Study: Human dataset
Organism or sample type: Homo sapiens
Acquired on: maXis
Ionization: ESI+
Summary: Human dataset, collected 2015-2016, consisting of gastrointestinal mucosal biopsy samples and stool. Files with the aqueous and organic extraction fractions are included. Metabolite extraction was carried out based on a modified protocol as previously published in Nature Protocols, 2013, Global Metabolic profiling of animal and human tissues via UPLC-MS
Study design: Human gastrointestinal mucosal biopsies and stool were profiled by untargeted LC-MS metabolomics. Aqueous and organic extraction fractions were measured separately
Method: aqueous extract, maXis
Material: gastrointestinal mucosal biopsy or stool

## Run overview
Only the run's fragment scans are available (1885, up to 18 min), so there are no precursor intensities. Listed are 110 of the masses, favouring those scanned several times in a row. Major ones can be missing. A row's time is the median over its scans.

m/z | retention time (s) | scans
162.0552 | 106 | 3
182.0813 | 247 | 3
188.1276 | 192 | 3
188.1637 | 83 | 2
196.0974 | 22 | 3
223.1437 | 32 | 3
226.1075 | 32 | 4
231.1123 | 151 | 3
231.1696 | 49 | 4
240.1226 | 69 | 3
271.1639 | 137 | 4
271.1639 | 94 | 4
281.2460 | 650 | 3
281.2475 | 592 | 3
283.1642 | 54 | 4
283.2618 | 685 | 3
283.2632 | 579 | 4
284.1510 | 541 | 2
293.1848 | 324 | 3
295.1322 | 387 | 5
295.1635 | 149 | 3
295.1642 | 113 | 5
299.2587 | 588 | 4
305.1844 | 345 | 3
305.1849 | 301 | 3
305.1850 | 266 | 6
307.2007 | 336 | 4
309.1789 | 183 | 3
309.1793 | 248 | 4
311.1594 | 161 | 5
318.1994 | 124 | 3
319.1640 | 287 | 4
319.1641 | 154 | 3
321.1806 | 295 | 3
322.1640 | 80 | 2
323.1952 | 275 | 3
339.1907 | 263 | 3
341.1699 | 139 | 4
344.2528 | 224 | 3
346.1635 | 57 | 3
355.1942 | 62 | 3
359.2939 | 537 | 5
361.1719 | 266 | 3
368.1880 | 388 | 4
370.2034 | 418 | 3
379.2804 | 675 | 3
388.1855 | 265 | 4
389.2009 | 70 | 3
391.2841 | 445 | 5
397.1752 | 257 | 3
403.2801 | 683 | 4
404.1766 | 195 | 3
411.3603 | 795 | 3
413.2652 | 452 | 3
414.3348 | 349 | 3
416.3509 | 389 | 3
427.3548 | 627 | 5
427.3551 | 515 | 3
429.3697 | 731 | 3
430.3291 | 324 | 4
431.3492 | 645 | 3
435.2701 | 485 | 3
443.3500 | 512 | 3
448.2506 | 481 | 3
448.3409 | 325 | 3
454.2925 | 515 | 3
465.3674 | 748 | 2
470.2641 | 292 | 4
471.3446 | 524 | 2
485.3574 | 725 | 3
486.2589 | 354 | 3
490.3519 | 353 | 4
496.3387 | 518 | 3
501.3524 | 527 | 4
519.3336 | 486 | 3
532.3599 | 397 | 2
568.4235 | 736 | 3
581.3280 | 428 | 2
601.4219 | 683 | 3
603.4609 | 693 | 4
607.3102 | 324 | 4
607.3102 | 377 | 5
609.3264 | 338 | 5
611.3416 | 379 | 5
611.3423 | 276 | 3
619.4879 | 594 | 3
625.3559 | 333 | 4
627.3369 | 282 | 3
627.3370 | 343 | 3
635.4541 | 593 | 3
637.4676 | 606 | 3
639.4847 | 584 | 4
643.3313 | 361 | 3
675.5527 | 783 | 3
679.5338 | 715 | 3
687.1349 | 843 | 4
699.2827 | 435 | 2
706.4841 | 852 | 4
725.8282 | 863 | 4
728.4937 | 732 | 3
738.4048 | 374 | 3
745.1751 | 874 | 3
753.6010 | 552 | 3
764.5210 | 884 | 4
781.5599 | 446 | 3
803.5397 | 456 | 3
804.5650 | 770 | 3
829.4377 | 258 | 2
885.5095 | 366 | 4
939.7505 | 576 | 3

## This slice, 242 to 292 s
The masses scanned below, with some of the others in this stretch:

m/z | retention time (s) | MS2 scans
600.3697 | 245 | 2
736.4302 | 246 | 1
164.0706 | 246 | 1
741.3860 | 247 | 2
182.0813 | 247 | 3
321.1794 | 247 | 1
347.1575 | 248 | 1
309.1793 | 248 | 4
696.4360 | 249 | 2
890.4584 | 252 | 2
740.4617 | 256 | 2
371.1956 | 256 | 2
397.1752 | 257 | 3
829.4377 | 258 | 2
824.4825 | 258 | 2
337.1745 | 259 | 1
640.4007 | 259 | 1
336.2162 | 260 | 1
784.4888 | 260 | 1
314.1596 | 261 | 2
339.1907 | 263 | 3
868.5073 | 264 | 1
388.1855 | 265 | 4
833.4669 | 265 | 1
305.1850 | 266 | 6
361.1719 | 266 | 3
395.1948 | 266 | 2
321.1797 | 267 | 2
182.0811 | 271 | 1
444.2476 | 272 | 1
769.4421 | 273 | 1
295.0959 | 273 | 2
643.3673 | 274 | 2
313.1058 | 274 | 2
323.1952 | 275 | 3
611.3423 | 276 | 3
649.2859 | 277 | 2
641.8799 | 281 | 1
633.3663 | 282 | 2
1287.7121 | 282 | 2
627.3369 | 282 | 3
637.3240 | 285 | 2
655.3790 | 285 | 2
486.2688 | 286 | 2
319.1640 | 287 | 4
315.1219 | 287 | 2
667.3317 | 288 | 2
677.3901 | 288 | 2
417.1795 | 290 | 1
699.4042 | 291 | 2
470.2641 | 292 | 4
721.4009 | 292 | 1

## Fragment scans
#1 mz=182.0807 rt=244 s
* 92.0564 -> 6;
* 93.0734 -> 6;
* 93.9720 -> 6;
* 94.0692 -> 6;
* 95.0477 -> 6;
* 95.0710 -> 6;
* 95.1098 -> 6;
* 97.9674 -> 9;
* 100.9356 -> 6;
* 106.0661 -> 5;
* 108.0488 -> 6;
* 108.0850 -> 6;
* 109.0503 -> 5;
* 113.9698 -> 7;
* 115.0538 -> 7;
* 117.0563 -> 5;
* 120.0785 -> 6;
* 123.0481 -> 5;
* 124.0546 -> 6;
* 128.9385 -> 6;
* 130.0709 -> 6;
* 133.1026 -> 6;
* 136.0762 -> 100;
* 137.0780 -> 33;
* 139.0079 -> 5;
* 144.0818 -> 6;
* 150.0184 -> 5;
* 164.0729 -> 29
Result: Ion C9H12NO3+, likely [M+H]+ of C9H11NO3; structure open.
Annotated peaks: 106.0661 C7H8N+ (C2H4O3 lost); 136.0762 C8H10NO+ (CH2O2 lost)

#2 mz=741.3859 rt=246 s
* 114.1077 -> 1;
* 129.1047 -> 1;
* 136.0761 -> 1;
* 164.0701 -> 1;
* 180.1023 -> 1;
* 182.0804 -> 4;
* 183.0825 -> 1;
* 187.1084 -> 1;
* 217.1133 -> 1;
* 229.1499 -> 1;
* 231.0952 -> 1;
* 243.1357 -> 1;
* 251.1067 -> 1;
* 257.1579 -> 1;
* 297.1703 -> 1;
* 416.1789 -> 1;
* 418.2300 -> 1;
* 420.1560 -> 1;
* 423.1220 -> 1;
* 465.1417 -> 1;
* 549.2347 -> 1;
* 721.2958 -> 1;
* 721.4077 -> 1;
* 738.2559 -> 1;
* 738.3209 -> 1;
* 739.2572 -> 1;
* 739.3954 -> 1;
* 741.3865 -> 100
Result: Ion formula probably C32H62NaO17+. This ion alone may not settle the call.

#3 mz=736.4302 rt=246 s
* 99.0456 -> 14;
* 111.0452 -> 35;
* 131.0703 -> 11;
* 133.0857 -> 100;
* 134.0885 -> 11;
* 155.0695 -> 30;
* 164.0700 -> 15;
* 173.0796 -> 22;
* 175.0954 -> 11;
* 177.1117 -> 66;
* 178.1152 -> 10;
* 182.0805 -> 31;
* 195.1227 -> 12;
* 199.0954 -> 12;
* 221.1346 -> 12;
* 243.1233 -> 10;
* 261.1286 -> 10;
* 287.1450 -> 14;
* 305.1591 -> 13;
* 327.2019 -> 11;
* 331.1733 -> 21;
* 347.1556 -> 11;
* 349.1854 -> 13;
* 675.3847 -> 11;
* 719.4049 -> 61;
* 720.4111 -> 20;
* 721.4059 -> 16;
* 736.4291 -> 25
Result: Ion formula probably C32H66NO17+.
Annotated peaks: 131.0703 C6H11O3+; 133.0857 C6H13O3+; 155.0695 C8H11O3+; 164.0700 C9H10NO2+; 175.0954 C8H15O4+; 177.1117 C8H17O4+; 182.0805 C9H12NO3+; 195.1227 C8H19O5+; 199.0954 C10H15O4+; 243.1233 C12H19O5+; 261.1286 C19H17O+; 287.1450 C21H19O+; 305.1591 C14H25O7+; 327.2019 C14H31O8+; 331.1733 C16H27O7+; 347.1556 C12H27O11+; 349.1854 C16H29O8+; 719.4049 C32H63O17+ (NH3 lost); 736.4291 C32H66NO17+ precursor

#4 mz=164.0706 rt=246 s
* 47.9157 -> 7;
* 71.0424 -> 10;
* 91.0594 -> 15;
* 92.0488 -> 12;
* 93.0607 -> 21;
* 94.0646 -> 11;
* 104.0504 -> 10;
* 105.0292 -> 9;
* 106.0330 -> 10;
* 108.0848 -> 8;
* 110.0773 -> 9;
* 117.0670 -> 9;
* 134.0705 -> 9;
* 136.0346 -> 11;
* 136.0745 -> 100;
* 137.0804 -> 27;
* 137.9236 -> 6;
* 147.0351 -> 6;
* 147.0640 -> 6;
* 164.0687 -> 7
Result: Elutes with scan 1, and the two masses fit one molecule, C9H11NO3, as [M+H]+ there and [M+H-H2O]+ here. So this ion is probably C9H10NO2+.

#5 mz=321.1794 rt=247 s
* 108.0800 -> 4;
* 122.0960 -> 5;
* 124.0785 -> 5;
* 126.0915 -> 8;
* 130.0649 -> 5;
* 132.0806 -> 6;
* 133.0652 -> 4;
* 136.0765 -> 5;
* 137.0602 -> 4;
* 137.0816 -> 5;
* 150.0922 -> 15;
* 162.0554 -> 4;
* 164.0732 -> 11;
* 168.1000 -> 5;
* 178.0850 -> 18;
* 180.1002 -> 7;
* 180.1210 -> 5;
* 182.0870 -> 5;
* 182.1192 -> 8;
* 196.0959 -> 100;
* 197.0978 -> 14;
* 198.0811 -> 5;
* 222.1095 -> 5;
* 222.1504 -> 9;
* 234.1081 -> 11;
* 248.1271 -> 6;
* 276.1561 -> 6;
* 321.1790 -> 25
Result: Ion C17H25N2O4+, likely [M+H]+ of C17H24N2O4; structure open.
Annotated peaks: 108.0800 C7H10N+; 122.0960 C8H12N+; 126.0915 C7H12NO+; 130.0649 C9H8N+; 132.0806 C9H10N+; 133.0652 C9H9O+; 136.0765 C8H10NO+; 137.0602 C8H9O2+; 137.0816 C5H13O4+; 150.0922 C9H12NO+; 162.0554 C9H8NO2+; 196.0959 C10H14NO3+; 222.1504 C13H20NO2+ (C4H5NO2 lost); 248.1271 C14H18NO3+ (C3H7NO lost); 321.1790 C17H25N2O4+ precursor

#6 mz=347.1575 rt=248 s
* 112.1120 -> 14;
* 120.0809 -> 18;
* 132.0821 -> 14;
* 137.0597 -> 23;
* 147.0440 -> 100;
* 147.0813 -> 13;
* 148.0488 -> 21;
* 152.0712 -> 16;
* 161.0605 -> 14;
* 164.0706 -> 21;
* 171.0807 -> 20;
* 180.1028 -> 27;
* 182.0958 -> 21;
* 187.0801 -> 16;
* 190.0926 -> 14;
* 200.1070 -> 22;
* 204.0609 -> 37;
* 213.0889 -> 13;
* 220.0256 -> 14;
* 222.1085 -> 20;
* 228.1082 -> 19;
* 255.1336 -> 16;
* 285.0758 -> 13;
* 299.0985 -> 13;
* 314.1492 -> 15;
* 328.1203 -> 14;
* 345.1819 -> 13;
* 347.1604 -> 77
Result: Low-mass fragments fit 152.0712 C8H10NO2+, 120.0809 C8H10N+, 112.1120 C7H14N+.

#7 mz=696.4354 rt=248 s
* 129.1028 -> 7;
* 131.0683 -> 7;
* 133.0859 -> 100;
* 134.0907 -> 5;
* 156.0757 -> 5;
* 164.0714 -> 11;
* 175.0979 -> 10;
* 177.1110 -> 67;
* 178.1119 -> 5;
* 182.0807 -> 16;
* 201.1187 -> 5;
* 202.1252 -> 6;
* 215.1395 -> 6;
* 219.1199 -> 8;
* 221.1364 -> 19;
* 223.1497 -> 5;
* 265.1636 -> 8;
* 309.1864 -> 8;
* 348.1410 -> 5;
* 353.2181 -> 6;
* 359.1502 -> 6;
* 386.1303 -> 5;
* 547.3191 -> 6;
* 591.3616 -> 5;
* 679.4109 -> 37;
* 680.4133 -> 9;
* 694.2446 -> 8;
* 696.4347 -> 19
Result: C30H62O16, seen as [M+NH4]+; assigned to HO-PEG15-OH, OCCOCCOCCOCCOCCOCCOCCOCCOCCOCCOCCOCCOCCOCCOCCO. This scan alone may not settle the call.
Annotated peaks: 133.0859 C6H13O3+ from *CCOCCOCCO; 164.0714 C9H10NO2+; 182.0807 C9H12NO3+; 265.1636 C12H25O6+ from *CCOCCOCCOCCOCCOCCO; 309.1864 C21H25O2+; 353.2181 C16H33O8+ from *CCOCCOCCOCCOCCOCCOCCOCCO; 359.1502 C20H23O6+; 679.4109 C30H63O16+ (NH3 lost); 696.4347 C30H66NO16+ precursor
Candidates for C30H62O16 [M+NH4]+, with the chance of each: HO-PEG15-OH, OCCOCCOCCOCCOCCOCCOCCOCCOCCOCCOCCOCCOCCOCCOCCO: 93%; not listed: 7%

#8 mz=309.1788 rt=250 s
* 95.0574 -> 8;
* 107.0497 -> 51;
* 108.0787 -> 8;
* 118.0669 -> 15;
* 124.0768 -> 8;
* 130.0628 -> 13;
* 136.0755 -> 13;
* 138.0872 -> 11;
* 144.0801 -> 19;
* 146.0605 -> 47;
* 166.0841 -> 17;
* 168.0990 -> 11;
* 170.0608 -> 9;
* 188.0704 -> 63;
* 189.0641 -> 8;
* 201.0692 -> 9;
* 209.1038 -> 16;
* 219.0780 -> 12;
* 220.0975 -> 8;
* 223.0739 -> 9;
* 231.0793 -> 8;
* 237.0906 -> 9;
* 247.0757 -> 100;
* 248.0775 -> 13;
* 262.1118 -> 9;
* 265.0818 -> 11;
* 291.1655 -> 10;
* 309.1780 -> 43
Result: Ion formula probably C16H25N2O4+. This scan alone may not settle the call. Much of the strong signal is not assigned to this ion.

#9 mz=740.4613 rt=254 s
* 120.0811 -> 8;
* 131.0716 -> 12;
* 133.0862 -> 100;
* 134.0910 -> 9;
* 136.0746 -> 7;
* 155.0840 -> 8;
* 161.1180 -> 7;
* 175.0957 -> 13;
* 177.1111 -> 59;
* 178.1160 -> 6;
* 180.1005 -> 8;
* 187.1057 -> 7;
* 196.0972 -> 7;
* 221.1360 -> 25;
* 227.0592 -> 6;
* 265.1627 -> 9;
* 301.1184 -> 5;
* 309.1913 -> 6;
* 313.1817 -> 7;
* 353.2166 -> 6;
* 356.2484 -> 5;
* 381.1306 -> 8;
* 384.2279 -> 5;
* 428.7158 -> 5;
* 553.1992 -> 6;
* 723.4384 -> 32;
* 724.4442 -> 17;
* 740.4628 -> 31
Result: [M+NH4]+ of C32H66O17; probably HO-PEG16-OH, OCCOCCOCCOCCOCCOCCOCCOCCOCCOCCOCCOCCOCCOCCOCCOCCO or a near isomer.
Annotated peaks: 133.0862 C6H13O3+; 161.1180 C8H17O3+; 175.0957 C8H15O4+; 177.1111 C8H17O4+; 196.0972 C10H14NO3+; 309.1913 C14H29O7+; 313.1817 C20H25O3+; 353.2166 C16H33O8+; 723.4384 C32H67O17+ (NH3 lost); 740.4628 C32H70NO17+ precursor
Candidates for C32H66O17 [M+NH4]+, with the chance of each: HO-PEG16-OH, OCCOCCOCCOCCOCCOCCOCCOCCOCCOCCOCCOCCOCCOCCOCCOCCO: 46%; CCOC(O)COCCOCCOCCOCCOCCOCCOCCOCCOCCOCCOCCOCCOCCOCCO: 5%; not listed: 49%

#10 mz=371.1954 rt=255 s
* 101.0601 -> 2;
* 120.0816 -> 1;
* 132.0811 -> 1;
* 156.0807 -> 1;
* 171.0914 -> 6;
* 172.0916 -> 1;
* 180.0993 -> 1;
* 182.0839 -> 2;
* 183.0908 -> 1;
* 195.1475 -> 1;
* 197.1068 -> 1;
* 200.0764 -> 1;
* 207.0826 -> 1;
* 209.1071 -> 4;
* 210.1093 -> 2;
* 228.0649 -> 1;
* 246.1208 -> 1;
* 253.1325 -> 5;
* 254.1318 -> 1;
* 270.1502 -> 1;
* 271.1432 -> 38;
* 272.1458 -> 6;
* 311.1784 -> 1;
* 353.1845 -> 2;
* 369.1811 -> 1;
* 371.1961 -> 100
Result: Ion C21H27N2O4+, likely [M+H]+ of C21H26N2O4; structure open.
Annotated peaks: 101.0601 C5H9O2+; 171.0914 C11H11N2+; 209.1071 C14H13N2+; 253.1325 C16H17N2O+; 271.1432 C16H19N2O2+; 353.1845 C21H25N2O3+ (H2O lost); 371.1961 C21H27N2O4+ precursor

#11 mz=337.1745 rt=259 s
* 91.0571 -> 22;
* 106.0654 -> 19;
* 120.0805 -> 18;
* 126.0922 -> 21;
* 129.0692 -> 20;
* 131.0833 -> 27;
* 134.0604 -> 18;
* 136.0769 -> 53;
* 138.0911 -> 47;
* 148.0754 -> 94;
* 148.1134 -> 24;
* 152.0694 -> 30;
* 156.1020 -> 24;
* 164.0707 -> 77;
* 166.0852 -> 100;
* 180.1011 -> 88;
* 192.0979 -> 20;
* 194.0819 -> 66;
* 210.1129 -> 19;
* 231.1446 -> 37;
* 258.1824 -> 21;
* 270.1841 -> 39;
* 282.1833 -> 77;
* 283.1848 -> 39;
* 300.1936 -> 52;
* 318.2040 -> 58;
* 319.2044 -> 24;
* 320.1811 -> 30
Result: Ion formula probably C17H25N2O5+. This scan alone may not settle the call.
Annotated peaks: 106.0654 C7H8N+; 120.0805 C8H10N+; 126.0922 C7H12NO+; 129.0692 C10H9+; 134.0604 C8H8NO+; 138.0911 C8H12NO+; 148.0754 C9H10NO+; 156.1020 C8H14NO2+; 164.0707 C9H10NO2+; 166.0852 C9H12NO2+; 180.1011 C10H14NO2+; 194.0819 C10H12NO3+; 210.1129 C11H16NO3+

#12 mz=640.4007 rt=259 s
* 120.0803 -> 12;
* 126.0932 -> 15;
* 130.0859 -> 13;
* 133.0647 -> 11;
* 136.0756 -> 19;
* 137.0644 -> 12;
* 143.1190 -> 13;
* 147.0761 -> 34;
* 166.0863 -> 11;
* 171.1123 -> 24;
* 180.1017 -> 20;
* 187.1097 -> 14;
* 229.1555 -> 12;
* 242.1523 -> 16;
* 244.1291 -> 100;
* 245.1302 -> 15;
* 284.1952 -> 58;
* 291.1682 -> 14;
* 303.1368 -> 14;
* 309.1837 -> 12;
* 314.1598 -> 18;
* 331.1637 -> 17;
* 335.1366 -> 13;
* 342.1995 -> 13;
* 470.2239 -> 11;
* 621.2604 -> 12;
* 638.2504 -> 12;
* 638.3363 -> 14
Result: Low-mass fragments fit 147.0761 C5H11N2O3+, 143.1190 C7H15N2O+, 120.0803 C8H10N+.

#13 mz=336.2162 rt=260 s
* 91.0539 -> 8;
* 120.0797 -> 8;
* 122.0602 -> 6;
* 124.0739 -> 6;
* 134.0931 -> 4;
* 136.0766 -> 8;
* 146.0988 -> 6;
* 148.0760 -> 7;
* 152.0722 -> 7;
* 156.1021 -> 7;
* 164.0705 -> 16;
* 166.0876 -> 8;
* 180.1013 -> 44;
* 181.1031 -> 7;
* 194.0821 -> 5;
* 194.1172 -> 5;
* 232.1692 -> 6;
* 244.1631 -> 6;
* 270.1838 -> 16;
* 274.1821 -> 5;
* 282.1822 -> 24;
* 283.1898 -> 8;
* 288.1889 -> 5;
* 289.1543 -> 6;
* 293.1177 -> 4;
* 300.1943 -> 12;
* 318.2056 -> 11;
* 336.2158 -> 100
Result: Ion C19H30NO4+, likely [M+H]+ of C19H29NO4; structure open.
Annotated peaks: 91.0539 C7H7+; 122.0602 C7H8NO+; 136.0766 C8H10NO+; 148.0760 C9H10NO+; 156.1021 C8H14NO2+; 164.0705 C9H10NO2+; 180.1013 C10H14NO2+; 194.0821 C10H12NO3+; 194.1172 C11H16NO2+; 232.1692 C15H22NO+; 270.1838 C18H24NO+; 282.1822 C16H26O4+•; 283.1898 C16H27O4+ (C3H3N lost); 300.1943 C19H26NO2+ (2 H2O lost); 318.2056 C19H28NO3+ (H2O lost); 336.2158 C19H30NO4+ precursor

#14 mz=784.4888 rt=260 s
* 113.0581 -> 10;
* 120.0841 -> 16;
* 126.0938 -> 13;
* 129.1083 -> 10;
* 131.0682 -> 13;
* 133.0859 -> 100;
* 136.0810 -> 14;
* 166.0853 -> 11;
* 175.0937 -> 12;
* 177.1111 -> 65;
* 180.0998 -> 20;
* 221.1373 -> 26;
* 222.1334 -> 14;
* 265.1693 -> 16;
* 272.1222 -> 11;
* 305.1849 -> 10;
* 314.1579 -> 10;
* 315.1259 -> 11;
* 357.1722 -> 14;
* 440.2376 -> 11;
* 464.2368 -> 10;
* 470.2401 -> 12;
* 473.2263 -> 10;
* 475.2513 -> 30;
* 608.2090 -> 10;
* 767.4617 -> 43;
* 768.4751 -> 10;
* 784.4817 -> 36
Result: Likely HO-PEG17-OH, OCCOCCOCCOCCOCCOCCOCCOCCOCCOCCOCCOCCOCCOCCOCCOCCOCCO (C34H70O18, [M+NH4]+).
Annotated peaks: 133.0859 C6H13O3+ from *CCOCCOCCO; 166.0853 C9H12NO2+; 177.1111 C8H17O4+ from *CCOCCOCCOCCO; 221.1373 C10H21O5+ from *CCOCCOCCOCCOCCO; 222.1334 C9H20NO5+; 315.1259 C21H17NO2+•; 357.1722 C24H23NO2+•; 464.2368 C17H38NO13+; 767.4617 C34H71O18+ (NH3 lost); 784.4817 C34H74NO18+ precursor
Candidates for C34H70O18 [M+NH4]+, with the chance of each: HO-PEG17-OH, OCCOCCOCCOCCOCCOCCOCCOCCOCCOCCOCCOCCOCCOCCOCCOCCOCCO: 83%; not listed: 17%

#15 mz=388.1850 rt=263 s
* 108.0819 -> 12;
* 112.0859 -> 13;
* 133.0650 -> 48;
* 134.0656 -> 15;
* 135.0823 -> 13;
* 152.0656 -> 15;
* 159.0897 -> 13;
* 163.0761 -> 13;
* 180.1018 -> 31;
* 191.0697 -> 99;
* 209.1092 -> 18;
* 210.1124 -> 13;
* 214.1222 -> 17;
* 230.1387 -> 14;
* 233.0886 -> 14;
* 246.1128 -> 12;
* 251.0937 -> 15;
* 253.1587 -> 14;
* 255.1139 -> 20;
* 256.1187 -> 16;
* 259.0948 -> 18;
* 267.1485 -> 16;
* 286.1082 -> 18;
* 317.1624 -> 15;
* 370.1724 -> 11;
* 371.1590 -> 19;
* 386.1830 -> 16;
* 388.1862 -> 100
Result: Ion formula probably C20H26N3O5+.
Annotated peaks: 112.0859 C5H10N3+; 133.0650 C9H9O+; 152.0656 C3H10N3O4+; 163.0761 C10H11O2+; 180.1018 C10H14NO2+; 191.0697 C11H11O3+; 210.1124 C11H16NO3+; 214.1222 C14H16NO+; 230.1387 C11H20NO4+; 246.1128 C14H16NO3+; 251.0937 C16H13NO2+•; 253.1587 C18H21O+; 255.1139 C15H15N2O2+; 256.1187 C12H18NO5+; 267.1485 C17H19N2O+; 286.1082 C16H16NO4+; 317.1624 C18H23NO4+•; 371.1590 C20H23N2O5+ (NH3 lost)

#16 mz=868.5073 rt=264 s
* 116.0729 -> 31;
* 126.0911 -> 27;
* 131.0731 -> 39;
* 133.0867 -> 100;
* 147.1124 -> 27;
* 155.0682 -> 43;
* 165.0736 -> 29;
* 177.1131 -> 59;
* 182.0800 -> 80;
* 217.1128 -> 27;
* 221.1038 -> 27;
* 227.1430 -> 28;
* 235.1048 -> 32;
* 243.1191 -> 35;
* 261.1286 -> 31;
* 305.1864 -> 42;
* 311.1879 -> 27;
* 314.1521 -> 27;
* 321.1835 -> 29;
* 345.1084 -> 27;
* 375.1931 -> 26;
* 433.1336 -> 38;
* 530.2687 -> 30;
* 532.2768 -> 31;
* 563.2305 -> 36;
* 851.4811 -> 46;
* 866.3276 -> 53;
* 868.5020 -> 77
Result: Neutral losses: NH3 to 851.4811. Low-mass fragments fit 147.1124 C6H15N2O2+, 133.0867 C6H13O3+.

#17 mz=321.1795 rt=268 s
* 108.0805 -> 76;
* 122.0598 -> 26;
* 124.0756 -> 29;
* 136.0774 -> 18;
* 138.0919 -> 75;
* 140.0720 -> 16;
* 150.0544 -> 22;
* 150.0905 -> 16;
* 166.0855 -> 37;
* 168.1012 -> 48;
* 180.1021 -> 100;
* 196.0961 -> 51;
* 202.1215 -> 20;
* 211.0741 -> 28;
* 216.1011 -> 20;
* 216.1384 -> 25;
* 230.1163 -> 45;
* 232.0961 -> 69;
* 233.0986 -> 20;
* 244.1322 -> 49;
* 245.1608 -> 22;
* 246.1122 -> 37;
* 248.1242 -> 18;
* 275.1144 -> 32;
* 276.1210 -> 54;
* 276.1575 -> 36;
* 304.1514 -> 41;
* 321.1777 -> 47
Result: Ion formula probably C17H25N2O4+.
Annotated peaks: 108.0805 C7H10N+; 122.0598 C7H8NO+; 124.0756 C7H10NO+; 138.0919 C8H12NO+; 150.0544 C8H8NO2+; 150.0905 C9H12NO+; 166.0855 C9H12NO2+; 168.1012 C9H14NO2+; 180.1021 C10H14NO2+; 196.0961 C10H14NO3+; 202.1215 C13H16NO+; 211.0741 C14H11O2+; 216.1011 C13H14NO2+; 216.1384 C14H18NO+; 230.1163 C14H16NO2+ (C3H9NO2 lost); 232.0961 C13H14NO3+ (C4H11NO lost); 244.1322 C15H18NO2+ (C2H7NO2 lost); 246.1122 C14H16NO3+ (C3H9NO lost); 275.1144 C15H17NO4+•; 321.1777 C17H25N2O4+ precursor

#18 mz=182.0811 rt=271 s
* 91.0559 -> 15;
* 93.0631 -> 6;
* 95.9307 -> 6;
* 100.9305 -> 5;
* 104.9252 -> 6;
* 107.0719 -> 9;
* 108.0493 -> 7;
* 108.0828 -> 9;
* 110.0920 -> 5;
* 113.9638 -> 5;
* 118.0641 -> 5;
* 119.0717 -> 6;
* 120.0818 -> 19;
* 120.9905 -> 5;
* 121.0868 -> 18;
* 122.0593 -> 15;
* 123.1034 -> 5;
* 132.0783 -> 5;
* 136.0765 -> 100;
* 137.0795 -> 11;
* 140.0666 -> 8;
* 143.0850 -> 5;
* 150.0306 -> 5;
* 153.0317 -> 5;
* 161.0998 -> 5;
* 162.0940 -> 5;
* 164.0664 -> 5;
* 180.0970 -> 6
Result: Ion C9H12NO3+, likely [M+H]+ of C9H11NO3; structure open.
Annotated peaks: 120.0818 C8H10N+ (CH2O3 lost); 122.0593 C7H8NO+ (C2H4O2 lost); 136.0765 C8H10NO+ (CH2O2 lost)

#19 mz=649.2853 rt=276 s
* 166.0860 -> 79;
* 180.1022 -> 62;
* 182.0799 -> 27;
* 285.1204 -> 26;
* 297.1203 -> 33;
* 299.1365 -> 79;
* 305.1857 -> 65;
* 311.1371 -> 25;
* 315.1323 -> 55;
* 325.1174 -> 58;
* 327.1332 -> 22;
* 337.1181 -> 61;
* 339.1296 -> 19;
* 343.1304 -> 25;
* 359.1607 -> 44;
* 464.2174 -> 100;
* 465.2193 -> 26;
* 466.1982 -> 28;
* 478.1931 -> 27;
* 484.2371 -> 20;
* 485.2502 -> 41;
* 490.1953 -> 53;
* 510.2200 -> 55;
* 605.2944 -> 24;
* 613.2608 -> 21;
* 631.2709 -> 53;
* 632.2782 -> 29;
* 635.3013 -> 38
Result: Ion C34H41N4O9+, likely [M+H]+ of C34H40N4O9; structure open. Likely class: Tetrapyrroles and derivatives.
Annotated peaks: 166.0860 C9H12NO2+; 180.1022 C10H14NO2+; 182.0799 C7H10N4O2+•; 285.1204 C11H17N4O5+; 297.1203 C12H17N4O5+; 305.1857 C17H25N2O3+; 315.1323 C17H19N2O4+; 325.1174 C18H17N2O4+; 327.1332 C18H19N2O4+; 337.1181 C19H17N2O4+; 339.1296 C14H19N4O6+; 343.1304 C18H19N2O5+; 359.1607 C19H23N2O5+; 464.2174 C26H30N3O5+; 466.1982 C25H28N3O6+; 478.1931 C23H30N2O9+•; 484.2371 C33H30N3O+; 490.1953 C27H28N3O6+; 605.2944 C33H41N4O7+ (CO2 lost)
Candidates for C34H40N4O9 [M+H]+, with the chance of each: CC1=C(CCO)C(=O)NC1Cc1[nH]c(C2c3[nH]c(Cc4[nH]c(C=O)c(C)c4CCO)c(C)c3C(=O)C2C(=O)O)c(CCC(=O)O)c1C (in silico): 12%; not listed: 88%

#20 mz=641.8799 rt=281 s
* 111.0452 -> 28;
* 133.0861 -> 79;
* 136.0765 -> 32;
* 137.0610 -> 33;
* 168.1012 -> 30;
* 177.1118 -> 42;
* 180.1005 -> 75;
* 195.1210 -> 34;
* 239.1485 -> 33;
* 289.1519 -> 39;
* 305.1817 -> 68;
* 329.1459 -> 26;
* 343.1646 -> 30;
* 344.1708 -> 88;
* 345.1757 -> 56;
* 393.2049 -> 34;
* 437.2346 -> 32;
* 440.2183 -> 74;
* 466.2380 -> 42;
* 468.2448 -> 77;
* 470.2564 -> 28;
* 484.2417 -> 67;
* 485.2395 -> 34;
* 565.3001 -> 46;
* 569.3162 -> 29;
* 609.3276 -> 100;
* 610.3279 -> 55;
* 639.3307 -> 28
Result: Low-mass fragments fit 136.0765 C8H10NO+.

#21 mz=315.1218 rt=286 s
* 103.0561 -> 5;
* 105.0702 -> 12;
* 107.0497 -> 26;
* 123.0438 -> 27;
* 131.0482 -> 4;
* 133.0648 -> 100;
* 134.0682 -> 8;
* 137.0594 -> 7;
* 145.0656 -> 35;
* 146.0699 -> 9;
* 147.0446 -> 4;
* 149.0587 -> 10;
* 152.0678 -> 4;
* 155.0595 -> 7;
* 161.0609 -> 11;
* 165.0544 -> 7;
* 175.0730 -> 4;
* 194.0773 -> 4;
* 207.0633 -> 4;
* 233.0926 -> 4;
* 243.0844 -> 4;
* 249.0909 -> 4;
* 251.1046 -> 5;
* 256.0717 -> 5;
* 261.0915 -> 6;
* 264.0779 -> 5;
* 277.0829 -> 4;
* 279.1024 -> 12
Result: Ion C18H19O5+, likely [M+H]+ of C18H18O5; structure open. Likely class: Furanoid lignans.
Annotated peaks: 105.0702 C8H9+; 107.0497 C7H7O+; 123.0438 C7H7O2+; 131.0482 C9H7O+; 133.0648 C9H9O+; 137.0594 C8H9O2+; 145.0656 C10H9O+; 147.0446 C9H7O2+; 149.0587 C9H9O2+; 165.0544 C9H9O3+; 261.0915 C18H13O2+ (3 H2O lost); 279.1024 C18H15O3+ (2 H2O lost)
Candidates for C18H18O5 [M+H]+, with the chance of each: 5-Hydroxyenterolactone, O=C1OCC(Cc2cccc(O)c2)C1Cc1cc(O)cc(O)c1: 21%; 4'-Hydroxyenterolactone, O=C1OCC(Cc2ccc(O)c(O)c2)C1Cc1cccc(O)c1: 10%; 4-Hydroxyenterolactone, O=C1OCC(Cc2cccc(O)c2)C1Cc1ccc(O)c(O)c1: 8%; 2-Hydroxyenterolactone, O=C1OCC(Cc2cccc(O)c2)C1Cc1cccc(O)c1O: 4%; 6-Hydroxyenterolactone, O=C1OCC(Cc2cccc(O)c2)C1Cc1cc(O)ccc1O: 4%; not listed: 53%

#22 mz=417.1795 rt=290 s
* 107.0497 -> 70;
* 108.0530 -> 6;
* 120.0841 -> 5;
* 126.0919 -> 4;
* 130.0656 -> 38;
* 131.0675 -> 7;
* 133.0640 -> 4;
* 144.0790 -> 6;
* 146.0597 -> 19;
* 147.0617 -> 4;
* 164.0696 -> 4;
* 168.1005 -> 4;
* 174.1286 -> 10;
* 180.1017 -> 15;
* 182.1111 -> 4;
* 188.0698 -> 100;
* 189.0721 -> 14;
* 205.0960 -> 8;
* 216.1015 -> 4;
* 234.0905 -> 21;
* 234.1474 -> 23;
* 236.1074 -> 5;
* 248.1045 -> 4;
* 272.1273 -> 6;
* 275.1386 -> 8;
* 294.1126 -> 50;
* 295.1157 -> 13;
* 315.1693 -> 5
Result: Ion C25H25N2O4+, likely [M+H]+ of C25H24N2O4; structure open.
Annotated peaks: 107.0497 C7H7O+; 130.0656 C9H8N+; 133.0640 C9H9O+; 146.0597 C9H8NO+; 174.1286 C12H16N+; 180.1017 C10H14NO2+; 188.0698 C11H10NO2+; 205.0960 C11H13N2O2+; 234.0905 C16H12NO+; 236.1074 C16H14NO+; 272.1273 C16H18NO3+; 275.1386 C15H19N2O3+; 294.1126 C18H16NO3+

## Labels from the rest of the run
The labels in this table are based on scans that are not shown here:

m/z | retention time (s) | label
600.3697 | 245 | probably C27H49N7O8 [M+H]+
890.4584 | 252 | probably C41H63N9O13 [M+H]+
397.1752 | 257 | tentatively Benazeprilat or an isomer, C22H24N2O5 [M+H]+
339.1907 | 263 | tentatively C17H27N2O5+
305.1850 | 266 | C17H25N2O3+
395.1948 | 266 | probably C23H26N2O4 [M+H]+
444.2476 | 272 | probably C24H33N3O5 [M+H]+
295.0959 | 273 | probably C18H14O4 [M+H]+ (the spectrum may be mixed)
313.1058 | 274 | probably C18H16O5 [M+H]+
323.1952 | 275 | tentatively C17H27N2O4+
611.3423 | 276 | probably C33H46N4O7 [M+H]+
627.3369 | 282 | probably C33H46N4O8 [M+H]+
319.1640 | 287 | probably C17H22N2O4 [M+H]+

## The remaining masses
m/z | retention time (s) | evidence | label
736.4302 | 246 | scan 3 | tentatively C32H66NO17+, in a PEG-type series, so probably a contaminant
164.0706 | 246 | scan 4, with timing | probably [M+H-H2O]+ of the molecule that gives 182.0813 (C9H11NO3)
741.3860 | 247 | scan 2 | tentatively C32H62NaO17+, in a PEG-type series, so probably a contaminant
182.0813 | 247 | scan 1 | probably C9H11NO3 [M+H]+
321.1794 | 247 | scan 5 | probably C17H24N2O4 [M+H]+
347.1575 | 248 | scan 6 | unknown
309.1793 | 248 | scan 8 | tentatively C16H25N2O4+ (the spectrum may be mixed)
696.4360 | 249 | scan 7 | likely HO-PEG15-OH, C30H62O16 [M+NH4]+, usually a lab contaminant
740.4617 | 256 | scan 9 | likely HO-PEG16-OH or an isomer, C32H66O17 [M+NH4]+, usually a lab contaminant
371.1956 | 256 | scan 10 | probably C21H26N2O4 [M+H]+
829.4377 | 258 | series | probably a PEG-type polymer or detergent, one of a series with steps of C2H4O
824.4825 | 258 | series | probably a PEG-type polymer or detergent, one of a series with steps of C2H4O
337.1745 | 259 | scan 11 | tentatively C17H25N2O5+
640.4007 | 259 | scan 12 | unknown
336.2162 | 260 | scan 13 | probably C19H29NO4 [M+H]+
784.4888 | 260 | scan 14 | likely HO-PEG17-OH, C34H70O18 [M+NH4]+, usually a lab contaminant
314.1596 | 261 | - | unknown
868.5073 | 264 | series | probably a PEG-type polymer or detergent, one of a series with steps of C2H4O
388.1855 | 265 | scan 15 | tentatively C20H26N3O5+
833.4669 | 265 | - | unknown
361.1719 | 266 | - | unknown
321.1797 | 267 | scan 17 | tentatively C17H25N2O4+
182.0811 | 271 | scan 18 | probably C9H11NO3 [M+H]+
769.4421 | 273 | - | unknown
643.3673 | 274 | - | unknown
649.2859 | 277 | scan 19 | probably C34H40N4O9 [M+H]+
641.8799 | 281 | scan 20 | unknown
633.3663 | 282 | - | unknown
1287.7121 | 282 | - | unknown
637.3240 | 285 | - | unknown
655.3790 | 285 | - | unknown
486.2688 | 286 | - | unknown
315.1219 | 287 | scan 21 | probably C18H18O5 [M+H]+
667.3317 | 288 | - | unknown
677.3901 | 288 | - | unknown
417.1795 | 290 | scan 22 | probably C25H24N2O4 [M+H]+
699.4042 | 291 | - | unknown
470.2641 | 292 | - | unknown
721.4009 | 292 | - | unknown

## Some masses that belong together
- At 247 s, 2 masses probably come from one molecule, C9H11NO3: 182.0813 [M+H]+ and 164.0706 [M+H-H2O]+.